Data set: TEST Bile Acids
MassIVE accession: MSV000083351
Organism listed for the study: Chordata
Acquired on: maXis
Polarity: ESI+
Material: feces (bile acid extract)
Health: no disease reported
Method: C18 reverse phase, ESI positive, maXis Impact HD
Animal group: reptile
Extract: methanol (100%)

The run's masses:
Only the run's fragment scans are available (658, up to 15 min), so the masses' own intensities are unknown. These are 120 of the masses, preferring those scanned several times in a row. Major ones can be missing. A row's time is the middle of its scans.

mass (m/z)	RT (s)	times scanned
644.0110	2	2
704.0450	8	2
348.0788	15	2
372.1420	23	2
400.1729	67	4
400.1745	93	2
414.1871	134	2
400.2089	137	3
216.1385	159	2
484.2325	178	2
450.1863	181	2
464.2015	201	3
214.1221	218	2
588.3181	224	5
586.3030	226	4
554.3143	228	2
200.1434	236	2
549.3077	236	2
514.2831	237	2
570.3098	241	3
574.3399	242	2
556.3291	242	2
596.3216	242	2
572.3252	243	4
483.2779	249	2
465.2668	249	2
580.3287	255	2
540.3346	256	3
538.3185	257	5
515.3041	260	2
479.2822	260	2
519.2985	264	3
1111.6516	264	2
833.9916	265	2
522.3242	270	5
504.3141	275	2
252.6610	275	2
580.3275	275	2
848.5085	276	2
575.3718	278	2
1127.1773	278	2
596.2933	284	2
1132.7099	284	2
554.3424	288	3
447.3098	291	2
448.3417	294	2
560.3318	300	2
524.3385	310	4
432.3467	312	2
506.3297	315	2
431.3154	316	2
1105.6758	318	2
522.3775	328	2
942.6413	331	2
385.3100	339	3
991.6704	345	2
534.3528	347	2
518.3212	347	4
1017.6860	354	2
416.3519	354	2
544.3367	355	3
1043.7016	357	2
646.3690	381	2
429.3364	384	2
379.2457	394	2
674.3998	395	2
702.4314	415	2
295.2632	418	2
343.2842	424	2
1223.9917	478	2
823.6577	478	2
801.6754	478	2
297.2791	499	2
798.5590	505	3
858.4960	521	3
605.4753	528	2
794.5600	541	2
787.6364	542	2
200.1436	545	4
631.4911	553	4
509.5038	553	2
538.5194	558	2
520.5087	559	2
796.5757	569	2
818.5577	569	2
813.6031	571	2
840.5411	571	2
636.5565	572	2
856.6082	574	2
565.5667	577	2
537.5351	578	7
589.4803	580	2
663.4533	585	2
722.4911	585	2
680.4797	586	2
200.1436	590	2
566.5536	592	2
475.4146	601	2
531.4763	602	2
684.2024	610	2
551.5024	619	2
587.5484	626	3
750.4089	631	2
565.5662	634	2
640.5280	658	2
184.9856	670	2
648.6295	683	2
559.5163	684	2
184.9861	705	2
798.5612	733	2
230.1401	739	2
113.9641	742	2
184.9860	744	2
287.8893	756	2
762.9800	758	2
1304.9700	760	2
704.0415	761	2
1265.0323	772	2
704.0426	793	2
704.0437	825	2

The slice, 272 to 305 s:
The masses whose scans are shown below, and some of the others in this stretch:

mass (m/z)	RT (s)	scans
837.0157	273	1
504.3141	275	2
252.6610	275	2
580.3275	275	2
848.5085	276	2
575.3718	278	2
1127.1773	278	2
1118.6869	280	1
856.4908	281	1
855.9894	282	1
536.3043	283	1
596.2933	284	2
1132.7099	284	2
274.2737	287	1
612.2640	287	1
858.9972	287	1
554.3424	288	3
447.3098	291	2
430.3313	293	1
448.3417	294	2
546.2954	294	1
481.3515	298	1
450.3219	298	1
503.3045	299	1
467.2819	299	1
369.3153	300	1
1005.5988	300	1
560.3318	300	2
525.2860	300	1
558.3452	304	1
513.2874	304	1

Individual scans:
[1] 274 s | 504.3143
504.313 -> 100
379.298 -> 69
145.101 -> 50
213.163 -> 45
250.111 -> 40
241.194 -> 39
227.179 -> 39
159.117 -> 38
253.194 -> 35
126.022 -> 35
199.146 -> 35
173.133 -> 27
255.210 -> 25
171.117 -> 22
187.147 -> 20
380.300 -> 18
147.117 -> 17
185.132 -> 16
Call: The ion is C29H46NO4S+. This ion alone may not settle the call. Confidence 0.95.
Peaks:
  504.313 = C29H46NO4S+ (precursor)
  255.210 = C19H27+
  250.111 = C10H20NO4S+
  227.179 = C17H23+
  213.163 = C16H21+
  185.132 = C14H17+
  173.133 = C13H17+
  171.117 = C13H15+
  159.117 = C12H15+
  147.117 = C11H15+
  145.101 = C11H13+
  126.022 = C2H8NO3S+

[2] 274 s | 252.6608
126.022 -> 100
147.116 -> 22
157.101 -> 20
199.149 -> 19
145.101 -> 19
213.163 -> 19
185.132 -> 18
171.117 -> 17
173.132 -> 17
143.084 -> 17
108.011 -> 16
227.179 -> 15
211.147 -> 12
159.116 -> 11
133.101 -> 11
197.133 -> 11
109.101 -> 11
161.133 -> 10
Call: No annotation.

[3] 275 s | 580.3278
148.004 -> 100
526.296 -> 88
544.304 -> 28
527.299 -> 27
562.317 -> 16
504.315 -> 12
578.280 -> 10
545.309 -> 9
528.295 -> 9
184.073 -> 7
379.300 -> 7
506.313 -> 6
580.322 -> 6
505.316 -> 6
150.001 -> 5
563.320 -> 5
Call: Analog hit: (((3a,7a,14a)-3,7,14-trihydroxy-24-oxocholan-24-yl)amino)ethanesulfonic acid | CC(CCC(=O)NCCS(=O)(=O)O)C1CCC2(O)C3C(O)CC4CC(O)CCC4(C)C3CCC12C | [M+Na]+ | delta +42.0470 | +C3H6. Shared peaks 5, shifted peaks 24. Likely C29H51NO7S, observed as [M+Na]+. The formula is firmer than the structure.
Peaks:
  580.322 = C29H51NNaO7S+ (precursor)
  562.317 = C29H49NNaO6S+ loss of H2O
  528.295 = C25H47NNaO7S+ loss of C4H4
  504.315 = C29H46NO4S+
  148.004 = C2H7NNaO3S+

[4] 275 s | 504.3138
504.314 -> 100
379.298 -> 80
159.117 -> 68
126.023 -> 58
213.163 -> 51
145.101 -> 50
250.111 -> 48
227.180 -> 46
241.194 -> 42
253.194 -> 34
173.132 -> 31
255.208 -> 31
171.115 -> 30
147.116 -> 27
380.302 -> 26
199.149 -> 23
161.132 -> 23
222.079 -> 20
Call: Small ions: 173.132 C13H17+, 161.132 C12H17+, 159.117 C12H15+, 147.116 C11H15+, 145.101 C11H13+.

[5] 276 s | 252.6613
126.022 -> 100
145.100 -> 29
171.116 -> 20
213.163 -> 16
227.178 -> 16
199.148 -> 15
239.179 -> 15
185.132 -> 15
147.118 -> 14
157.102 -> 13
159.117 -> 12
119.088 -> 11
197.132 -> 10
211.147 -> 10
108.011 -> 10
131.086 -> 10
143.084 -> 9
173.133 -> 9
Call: No annotation.

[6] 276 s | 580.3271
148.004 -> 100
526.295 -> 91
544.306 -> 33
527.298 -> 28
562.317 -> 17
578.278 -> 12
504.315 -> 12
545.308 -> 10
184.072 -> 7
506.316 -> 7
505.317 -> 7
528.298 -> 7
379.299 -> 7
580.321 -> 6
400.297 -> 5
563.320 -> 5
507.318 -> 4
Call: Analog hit: (((3a,7a,14a)-3,7,14-trihydroxy-24-oxocholan-24-yl)amino)ethanesulfonic acid | CC(CCC(=O)NCCS(=O)(=O)O)C1CCC2(O)C3C(O)CC4CC(O)CCC4(C)C3CCC12C | [M+Na]+ | delta +42.0470 | +C3H6. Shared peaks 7, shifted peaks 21. Formula C29H51NO7S, [M+Na]+. Treat the relationship as a lead only.
Peaks:
  562.317 = C29H49NNaO6S+ loss of H2O
  506.316 = C25H48NO7S+ loss of C4H3Na
  504.315 = C29H46NO4S+

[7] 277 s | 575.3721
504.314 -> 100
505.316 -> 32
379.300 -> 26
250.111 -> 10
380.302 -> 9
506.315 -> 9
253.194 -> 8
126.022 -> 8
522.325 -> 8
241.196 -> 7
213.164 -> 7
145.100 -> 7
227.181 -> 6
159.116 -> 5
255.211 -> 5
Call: Appears at about the same time as scan 3, and the two masses fit one molecule, C29H51NO7S, as [M+Na]+ there and [M+NH4]+ here. The ion is then C29H55N2O7S+.
Peaks:
  522.325 = C29H48NO5S+ loss of 2 H2O + NH3
  506.315 = C25H48NO7S+ loss of C4H7N
  504.314 = C29H46NO4S+
  255.211 = C19H27+
  250.111 = C10H20NO4S+
  213.164 = C16H21+
  159.116 = C12H15+
  126.022 = C2H8NO3S+
Candidates for C29H51NO7S [M+NH4]+, with the chance of each:
  CC(CCCC(C)C1CCC2C3C(O)CC4CC(O)CCC4(C)C3CC(O)C12C)C(=O)NCCS(=O)(=O)O: 0.47
  none of these: 0.53

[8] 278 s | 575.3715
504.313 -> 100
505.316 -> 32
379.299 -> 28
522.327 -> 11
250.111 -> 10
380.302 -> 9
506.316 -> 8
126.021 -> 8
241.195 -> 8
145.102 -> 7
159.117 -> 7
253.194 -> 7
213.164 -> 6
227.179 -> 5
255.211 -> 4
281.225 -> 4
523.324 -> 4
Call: Appears at about the same time as scan 3, and together they fit one molecule, C29H51NO7S, as [M+Na]+ there and [M+NH4]+ here. That would make the ion C29H55N2O7S+.
Peaks:
  522.327 = C29H48NO5S+ loss of 2 H2O + NH3
  504.313 = C29H46NO4S+
  255.211 = C19H27+
  250.111 = C10H20NO4S+
  241.195 = C18H25+
  227.179 = C17H23+
  213.164 = C16H21+
  159.117 = C12H15+
  145.102 = C11H13+
  126.021 = C2H8NO3S+
Candidates for C29H51NO7S [M+NH4]+, with the chance of each:
  CC(CCCC(C)C1CCC2C3C(O)CC4CC(O)CCC4(C)C3CC(O)C12C)C(=O)NCCS(=O)(=O)O: 0.47
  none of these: 0.53

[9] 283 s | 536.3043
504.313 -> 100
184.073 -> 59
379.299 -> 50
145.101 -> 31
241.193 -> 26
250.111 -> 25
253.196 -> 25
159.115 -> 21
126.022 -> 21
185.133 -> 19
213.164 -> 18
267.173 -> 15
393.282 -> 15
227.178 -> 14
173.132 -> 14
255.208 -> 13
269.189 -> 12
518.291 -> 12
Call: Small ions: 145.101 C11H13+.

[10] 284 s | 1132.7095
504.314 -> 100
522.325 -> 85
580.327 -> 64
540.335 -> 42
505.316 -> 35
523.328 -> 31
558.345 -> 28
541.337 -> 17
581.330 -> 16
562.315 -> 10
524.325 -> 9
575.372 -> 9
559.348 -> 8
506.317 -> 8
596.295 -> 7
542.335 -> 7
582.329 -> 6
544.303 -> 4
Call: The ion is C58H106N3O14S2+. This ion alone may not settle the call. Some main peaks are unassigned, so the spectrum may be mixed.

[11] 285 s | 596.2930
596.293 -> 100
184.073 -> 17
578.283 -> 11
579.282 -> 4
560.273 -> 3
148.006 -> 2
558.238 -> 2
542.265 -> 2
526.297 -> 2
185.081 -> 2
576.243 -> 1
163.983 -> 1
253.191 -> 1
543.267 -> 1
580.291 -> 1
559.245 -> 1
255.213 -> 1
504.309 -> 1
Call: Precursor loses H2O to 578.283, 2 H2O to 560.273.

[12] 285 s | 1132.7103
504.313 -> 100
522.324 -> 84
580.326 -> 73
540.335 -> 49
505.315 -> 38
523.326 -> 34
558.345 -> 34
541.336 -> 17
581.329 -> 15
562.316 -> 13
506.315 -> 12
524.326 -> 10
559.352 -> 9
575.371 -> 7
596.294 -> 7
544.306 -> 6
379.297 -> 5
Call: The ion is C58H106N3O14S2+. This ion alone may not settle the call. Some main peaks are unassigned, so the spectrum may be mixed.

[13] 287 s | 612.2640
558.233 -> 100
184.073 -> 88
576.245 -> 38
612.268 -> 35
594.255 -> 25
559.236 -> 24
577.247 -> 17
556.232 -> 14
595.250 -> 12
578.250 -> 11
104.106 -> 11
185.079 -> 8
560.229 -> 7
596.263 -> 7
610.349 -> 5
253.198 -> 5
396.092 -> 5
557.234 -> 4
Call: Precursor loses H2O to 594.255, 2 H2O to 576.245, 3 H2O to 558.233. Small ions: 104.106 C5H14NO+.

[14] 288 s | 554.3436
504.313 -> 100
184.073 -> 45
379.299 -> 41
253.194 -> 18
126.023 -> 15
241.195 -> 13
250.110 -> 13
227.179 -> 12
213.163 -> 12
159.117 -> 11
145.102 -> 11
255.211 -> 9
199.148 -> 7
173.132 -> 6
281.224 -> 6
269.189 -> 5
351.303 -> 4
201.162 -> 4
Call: Small ions: 173.132 C13H17+, 159.117 C12H15+, 145.102 C11H13+.

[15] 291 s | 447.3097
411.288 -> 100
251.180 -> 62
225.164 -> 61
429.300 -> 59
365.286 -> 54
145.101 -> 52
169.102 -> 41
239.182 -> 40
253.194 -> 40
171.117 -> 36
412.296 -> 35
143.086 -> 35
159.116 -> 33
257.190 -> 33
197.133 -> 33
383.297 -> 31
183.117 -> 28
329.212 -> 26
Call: The ion is C27H43O5+.

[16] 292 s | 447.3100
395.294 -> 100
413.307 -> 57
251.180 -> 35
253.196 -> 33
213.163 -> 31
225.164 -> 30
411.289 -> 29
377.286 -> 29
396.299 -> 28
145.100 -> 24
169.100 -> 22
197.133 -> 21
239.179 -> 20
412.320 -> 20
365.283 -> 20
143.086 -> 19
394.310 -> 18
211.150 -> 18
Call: The ion is C27H43O5+. A better scan would help confirm this.

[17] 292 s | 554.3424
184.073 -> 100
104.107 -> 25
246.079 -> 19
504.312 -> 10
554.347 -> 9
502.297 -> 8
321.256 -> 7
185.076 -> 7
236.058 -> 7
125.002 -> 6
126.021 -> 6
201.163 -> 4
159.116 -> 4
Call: Tentatively the lipid LPS 20:0 (C26H52NO9P, [M+H]+). The call may need more than this one scan. Confidence 0.55.
Peaks:
  554.347 = C26H53NO9P+ (precursor)
  321.256 = C17H38O3P+
  104.107 = C5H14NO+

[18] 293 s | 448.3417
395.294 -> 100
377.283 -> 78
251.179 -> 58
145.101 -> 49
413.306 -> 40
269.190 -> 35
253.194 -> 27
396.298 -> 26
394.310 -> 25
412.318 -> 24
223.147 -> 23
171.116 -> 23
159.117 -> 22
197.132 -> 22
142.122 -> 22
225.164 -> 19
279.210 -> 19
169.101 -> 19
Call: Tentative composition C27H46NO4+. Confidence 0.86. Class: Steroids and steroid derivatives.
Peaks:
  413.306 = C27H41O3+ loss of H2O + NH3
  395.294 = C27H39O2+ loss of 2 H2O + NH3
  394.310 = C27H40NO+ loss of 3 H2O
  377.283 = C27H37O+
  225.164 = C17H21+
  223.147 = C17H19+
  197.132 = C15H17+
  171.116 = C13H15+
  169.101 = C13H13+
  159.117 = C12H15+
  145.101 = C11H13+
  142.122 = C8H16NO+

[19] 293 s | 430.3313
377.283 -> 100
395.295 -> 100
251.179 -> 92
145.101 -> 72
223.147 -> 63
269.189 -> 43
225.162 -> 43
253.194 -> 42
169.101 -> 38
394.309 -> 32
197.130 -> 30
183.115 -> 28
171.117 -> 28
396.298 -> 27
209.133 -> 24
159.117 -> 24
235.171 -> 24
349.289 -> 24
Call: Tentative composition C27H44NO3+. This ion alone may not settle the call.

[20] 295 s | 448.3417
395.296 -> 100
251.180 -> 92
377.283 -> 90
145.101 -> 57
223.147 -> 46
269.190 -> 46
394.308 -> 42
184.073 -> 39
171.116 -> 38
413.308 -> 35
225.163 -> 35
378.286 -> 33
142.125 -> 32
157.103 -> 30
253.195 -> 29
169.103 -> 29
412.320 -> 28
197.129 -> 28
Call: Precursor loses 2 H2O to 412.320. Small ions: 171.116 C13H15+, 145.101 C11H13+.

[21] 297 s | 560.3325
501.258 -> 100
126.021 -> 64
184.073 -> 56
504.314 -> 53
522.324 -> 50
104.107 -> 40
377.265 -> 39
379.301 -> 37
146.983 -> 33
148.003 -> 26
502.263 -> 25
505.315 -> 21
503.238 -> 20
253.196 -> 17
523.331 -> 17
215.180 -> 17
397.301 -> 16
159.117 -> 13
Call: Likely the lipid LPC 18:1;O (C26H52NO8P, [M+Na]+). Confidence 0.74.
Peaks:
  501.258 = C23H43NaO8P+ loss of C3H9N
  253.196 = C19H25+
  215.180 = C16H23+
  159.117 = C12H15+
  146.983 = C2H5NaO4P+
  104.107 = C5H14NO+

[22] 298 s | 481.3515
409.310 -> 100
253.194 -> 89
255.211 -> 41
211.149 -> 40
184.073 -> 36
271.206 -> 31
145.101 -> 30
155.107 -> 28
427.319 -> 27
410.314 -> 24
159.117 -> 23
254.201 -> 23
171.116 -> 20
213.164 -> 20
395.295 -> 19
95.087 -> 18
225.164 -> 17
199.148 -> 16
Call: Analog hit: a known compound | CC(CCC(O)CCO)C1CCC2C3C(O)CC4CC(O)CCC4(C)C3CC(O)C12C | [M+H]+ | delta +42.0106 | +C2H2O. 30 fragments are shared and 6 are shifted. Ion C28H49O6+, neutral C28H48O6. The link is tentative.
Peaks:
  409.310 = C28H41O2+
  255.211 = C19H27+
  253.194 = C19H25+
  225.164 = C17H21+
  213.164 = C16H21+
  211.149 = C16H19+
  199.148 = C15H19+
  171.116 = C13H15+
  159.117 = C12H15+
  145.101 = C11H13+

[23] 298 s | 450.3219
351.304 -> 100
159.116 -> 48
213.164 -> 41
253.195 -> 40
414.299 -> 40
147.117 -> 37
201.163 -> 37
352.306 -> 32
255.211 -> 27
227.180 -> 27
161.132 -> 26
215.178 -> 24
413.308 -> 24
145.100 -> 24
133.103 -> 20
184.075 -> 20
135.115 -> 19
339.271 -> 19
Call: The ion is C26H44NO5+.

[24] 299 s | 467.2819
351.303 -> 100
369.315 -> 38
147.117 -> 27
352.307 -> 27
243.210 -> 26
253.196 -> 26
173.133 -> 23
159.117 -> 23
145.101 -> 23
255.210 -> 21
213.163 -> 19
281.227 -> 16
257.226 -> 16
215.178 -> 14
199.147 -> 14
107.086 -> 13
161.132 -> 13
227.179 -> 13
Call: C26H43O5S+; most likely C26H46O7S as [M+H-2H2O]+. No structure assigned. Confidence 0.82. Class: Steroids and steroid derivatives.
Peaks:
  369.315 = C26H41O+ loss of H2O4S
  281.227 = C21H29+
  257.226 = C19H29+
  255.210 = C19H27+
  253.196 = C19H25+
  227.179 = C17H23+
  213.163 = C16H21+
  173.133 = C13H17+
  161.132 = C12H17+
  159.117 = C12H15+
  147.117 = C11H15+
  145.101 = C11H13+
  107.086 = C8H11+

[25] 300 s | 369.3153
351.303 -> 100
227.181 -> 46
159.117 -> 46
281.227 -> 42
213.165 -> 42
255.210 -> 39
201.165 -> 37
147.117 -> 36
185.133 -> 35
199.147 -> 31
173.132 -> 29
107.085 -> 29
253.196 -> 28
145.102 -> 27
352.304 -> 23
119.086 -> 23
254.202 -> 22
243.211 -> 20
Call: C26H41O+; most likely C26H44O3 as [M+H-2H2O]+. No structure assigned. Confidence 0.90. Class: Steroids and steroid derivatives.
Peaks:
  281.227 = C21H29+ loss of C5H12O
  255.210 = C19H27+ loss of C7H14O
  253.196 = C19H25+ loss of C7H16O
  243.211 = C18H27+ loss of C8H14O
  201.165 = C15H21+ loss of C11H20O
  199.147 = C15H19+ loss of C11H22O
  185.133 = C14H17+ loss of C12H24O
  173.132 = C13H17+ loss of C13H24O
  159.117 = C12H15+
  147.117 = C11H15+
  145.102 = C11H13+
  119.086 = C9H11+
  107.085 = C8H11+
Candidates for C26H44O3 [M+H-2H2O]+, with the chance of each:
  C=C(C)CCC(C)C1CCC2C3C(O)CC4CC(O)CCC4(C)C3CC(O)C12C: 0.20
  C=CCCCC(C)C1CCC2C3C(O)CC4CC(O)CCC4(C)C3CC(O)C12C (in silico): 0.11
  none of these: 0.69

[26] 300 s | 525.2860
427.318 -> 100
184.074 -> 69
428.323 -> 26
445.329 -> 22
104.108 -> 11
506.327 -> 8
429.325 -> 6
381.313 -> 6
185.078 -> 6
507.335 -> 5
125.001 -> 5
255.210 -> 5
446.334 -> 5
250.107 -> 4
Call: Precursor loses SO3 to 445.329. Small ions: 104.108 C5H14NO+.

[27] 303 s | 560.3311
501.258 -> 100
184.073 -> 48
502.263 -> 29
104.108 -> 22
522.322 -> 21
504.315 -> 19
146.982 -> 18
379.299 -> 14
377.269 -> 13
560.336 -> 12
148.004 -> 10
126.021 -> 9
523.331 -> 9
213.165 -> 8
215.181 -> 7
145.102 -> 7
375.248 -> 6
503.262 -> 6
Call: Likely the lipid LPC 18:1;O (C26H52NO8P, [M+Na]+). Confidence 0.75.
Peaks:
  560.336 = C26H52NNaO8P+ (precursor)
  522.322 = C25H49NO8P+ loss of CH3Na
  501.258 = C23H43NaO8P+ loss of C3H9N
  377.269 = C23H37O4+
  146.982 = C2H5NaO4P+
  145.102 = C11H13+

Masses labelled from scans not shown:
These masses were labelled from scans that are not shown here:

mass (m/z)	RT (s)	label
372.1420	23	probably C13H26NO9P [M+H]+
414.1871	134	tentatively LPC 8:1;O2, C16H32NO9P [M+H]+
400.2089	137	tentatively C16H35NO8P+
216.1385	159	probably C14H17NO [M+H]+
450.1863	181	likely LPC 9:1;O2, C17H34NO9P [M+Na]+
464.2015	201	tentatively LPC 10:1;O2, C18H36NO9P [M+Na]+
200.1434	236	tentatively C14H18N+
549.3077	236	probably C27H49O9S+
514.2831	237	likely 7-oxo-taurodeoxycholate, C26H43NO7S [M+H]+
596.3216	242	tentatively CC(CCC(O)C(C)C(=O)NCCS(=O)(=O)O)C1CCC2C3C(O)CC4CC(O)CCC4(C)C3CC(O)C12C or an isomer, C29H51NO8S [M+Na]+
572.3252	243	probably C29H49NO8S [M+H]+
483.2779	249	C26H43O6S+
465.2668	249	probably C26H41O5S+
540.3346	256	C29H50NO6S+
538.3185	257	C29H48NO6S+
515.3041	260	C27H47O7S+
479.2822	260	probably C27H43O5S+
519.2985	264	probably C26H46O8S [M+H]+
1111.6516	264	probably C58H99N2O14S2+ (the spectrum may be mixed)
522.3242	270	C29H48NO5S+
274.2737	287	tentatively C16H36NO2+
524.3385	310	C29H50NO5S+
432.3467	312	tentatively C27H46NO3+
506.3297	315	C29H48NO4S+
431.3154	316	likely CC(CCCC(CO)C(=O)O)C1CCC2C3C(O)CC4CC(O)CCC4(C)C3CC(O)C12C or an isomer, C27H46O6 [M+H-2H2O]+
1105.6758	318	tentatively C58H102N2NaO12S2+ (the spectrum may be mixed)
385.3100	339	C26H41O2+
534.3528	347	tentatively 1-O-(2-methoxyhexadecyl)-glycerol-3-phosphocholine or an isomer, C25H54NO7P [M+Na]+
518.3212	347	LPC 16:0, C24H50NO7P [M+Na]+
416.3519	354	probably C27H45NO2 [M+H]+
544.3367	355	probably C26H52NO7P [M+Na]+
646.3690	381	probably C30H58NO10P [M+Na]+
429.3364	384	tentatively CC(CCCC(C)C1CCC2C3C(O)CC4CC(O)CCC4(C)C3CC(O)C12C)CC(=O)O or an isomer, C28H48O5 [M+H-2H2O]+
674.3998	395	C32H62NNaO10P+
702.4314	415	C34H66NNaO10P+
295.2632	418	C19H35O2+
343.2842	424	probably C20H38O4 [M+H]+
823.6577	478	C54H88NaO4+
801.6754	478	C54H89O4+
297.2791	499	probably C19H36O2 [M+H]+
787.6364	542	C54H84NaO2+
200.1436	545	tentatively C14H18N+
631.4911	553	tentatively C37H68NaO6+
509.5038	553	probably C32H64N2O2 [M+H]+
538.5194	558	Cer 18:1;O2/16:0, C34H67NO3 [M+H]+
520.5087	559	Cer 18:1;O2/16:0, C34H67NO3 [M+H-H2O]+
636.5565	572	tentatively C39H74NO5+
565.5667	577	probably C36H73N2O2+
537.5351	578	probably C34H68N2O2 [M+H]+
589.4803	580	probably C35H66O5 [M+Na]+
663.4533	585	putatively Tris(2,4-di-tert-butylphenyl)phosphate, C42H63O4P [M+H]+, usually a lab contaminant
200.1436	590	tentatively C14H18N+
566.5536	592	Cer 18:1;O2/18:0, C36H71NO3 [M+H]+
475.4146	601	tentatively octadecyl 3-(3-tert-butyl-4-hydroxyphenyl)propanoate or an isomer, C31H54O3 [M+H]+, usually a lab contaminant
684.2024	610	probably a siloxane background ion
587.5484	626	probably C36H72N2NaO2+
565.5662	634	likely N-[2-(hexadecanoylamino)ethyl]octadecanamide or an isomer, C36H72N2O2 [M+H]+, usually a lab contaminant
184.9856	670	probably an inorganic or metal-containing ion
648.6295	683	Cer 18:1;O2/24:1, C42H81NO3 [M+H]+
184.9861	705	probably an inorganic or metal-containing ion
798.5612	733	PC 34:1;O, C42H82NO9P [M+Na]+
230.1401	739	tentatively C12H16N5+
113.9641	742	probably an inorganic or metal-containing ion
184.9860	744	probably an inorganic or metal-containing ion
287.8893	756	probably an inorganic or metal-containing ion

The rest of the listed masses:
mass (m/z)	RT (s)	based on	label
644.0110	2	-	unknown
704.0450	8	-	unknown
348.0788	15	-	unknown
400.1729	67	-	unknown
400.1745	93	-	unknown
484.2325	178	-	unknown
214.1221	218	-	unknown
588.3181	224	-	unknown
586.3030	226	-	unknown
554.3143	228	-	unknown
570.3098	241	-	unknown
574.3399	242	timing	probably [M+H]+ of the molecule that gives 596.3216 (C29H51NO8S)
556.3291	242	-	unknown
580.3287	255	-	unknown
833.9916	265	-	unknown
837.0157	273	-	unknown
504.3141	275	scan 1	probably C29H46NO4S+
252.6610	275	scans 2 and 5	unknown
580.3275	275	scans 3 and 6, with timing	probably [M+Na]+ of the molecule that gives 575.3718 (C29H51NO7S)
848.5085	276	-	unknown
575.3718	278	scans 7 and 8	probably C29H51NO7S [M+NH4]+
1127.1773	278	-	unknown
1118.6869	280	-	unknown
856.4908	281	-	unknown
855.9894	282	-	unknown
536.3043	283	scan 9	unknown
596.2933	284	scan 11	unknown
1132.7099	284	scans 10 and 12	probably C58H106N3O14S2+ (the spectrum may be mixed)
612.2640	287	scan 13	unknown
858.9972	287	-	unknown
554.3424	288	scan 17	tentatively LPS 20:0, C26H52NO9P [M+H]+
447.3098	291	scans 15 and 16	probably C27H43O5+
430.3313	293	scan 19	tentatively C27H44NO3+
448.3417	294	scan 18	tentatively C27H46NO4+
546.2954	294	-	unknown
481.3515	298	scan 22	probably C28H48O6 [M+H]+
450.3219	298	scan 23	probably C26H44NO5+
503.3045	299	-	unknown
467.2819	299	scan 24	probably C26H46O7S [M+H-2H2O]+
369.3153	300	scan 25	probably C26H44O3 [M+H-2H2O]+
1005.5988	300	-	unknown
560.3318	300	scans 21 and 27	likely LPC 18:1;O, C26H52NO8P [M+Na]+
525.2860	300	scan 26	unknown
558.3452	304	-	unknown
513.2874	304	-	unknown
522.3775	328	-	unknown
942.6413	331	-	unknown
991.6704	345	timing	probably [2M+H]+ of the molecule that gives 518.3212 (LPC 16:0)
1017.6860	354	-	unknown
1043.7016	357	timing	probably [2M+H]+ of the molecule that gives 544.3367 (C26H52NO7P)
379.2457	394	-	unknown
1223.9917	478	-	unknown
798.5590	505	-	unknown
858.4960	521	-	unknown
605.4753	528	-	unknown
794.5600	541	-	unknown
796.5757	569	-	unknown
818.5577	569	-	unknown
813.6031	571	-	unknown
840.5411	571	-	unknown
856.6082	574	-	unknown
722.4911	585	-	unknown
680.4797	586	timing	probably [M+NH4]+ of the molecule that gives 663.4533 (putatively Tris(2,4-di-tert-butylphenyl)phosphate), usually a lab contaminant
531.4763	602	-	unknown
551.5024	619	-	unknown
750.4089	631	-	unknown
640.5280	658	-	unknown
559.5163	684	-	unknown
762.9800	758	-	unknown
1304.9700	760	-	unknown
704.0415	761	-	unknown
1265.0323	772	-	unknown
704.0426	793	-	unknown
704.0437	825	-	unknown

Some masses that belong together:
- At 242 s, 2 masses probably come from one molecule, tentatively CC(CCC(O)C(C)C(=O)NCCS(=O)(=O)O)C1CCC2C3C(O)CC4CC(O)CCC4(C)C3CC(O)C12C or an isomer (C29H51NO8S): 596.3216 [M+Na]+ and 574.3399 [M+H]+.
- At 278 s, 2 masses probably come from one molecule, C29H51NO7S: 575.3718 [M+NH4]+ and 580.3275 [M+Na]+.
- At 347 s, 2 masses probably come from one molecule, LPC 16:0 (C24H50NO7P): 518.3212 [M+Na]+ and 991.6704 [2M+H]+.
- At 355 s, 2 masses probably come from one molecule, C26H52NO7P: 544.3367 [M+Na]+ and 1043.7016 [2M+H]+.
- At 585 s, 2 masses probably come from one molecule, putatively Tris(2,4-di-tert-butylphenyl)phosphate (C42H63O4P), usually a lab contaminant: 663.4533 [M+H]+ and 680.4797 [M+NH4]+.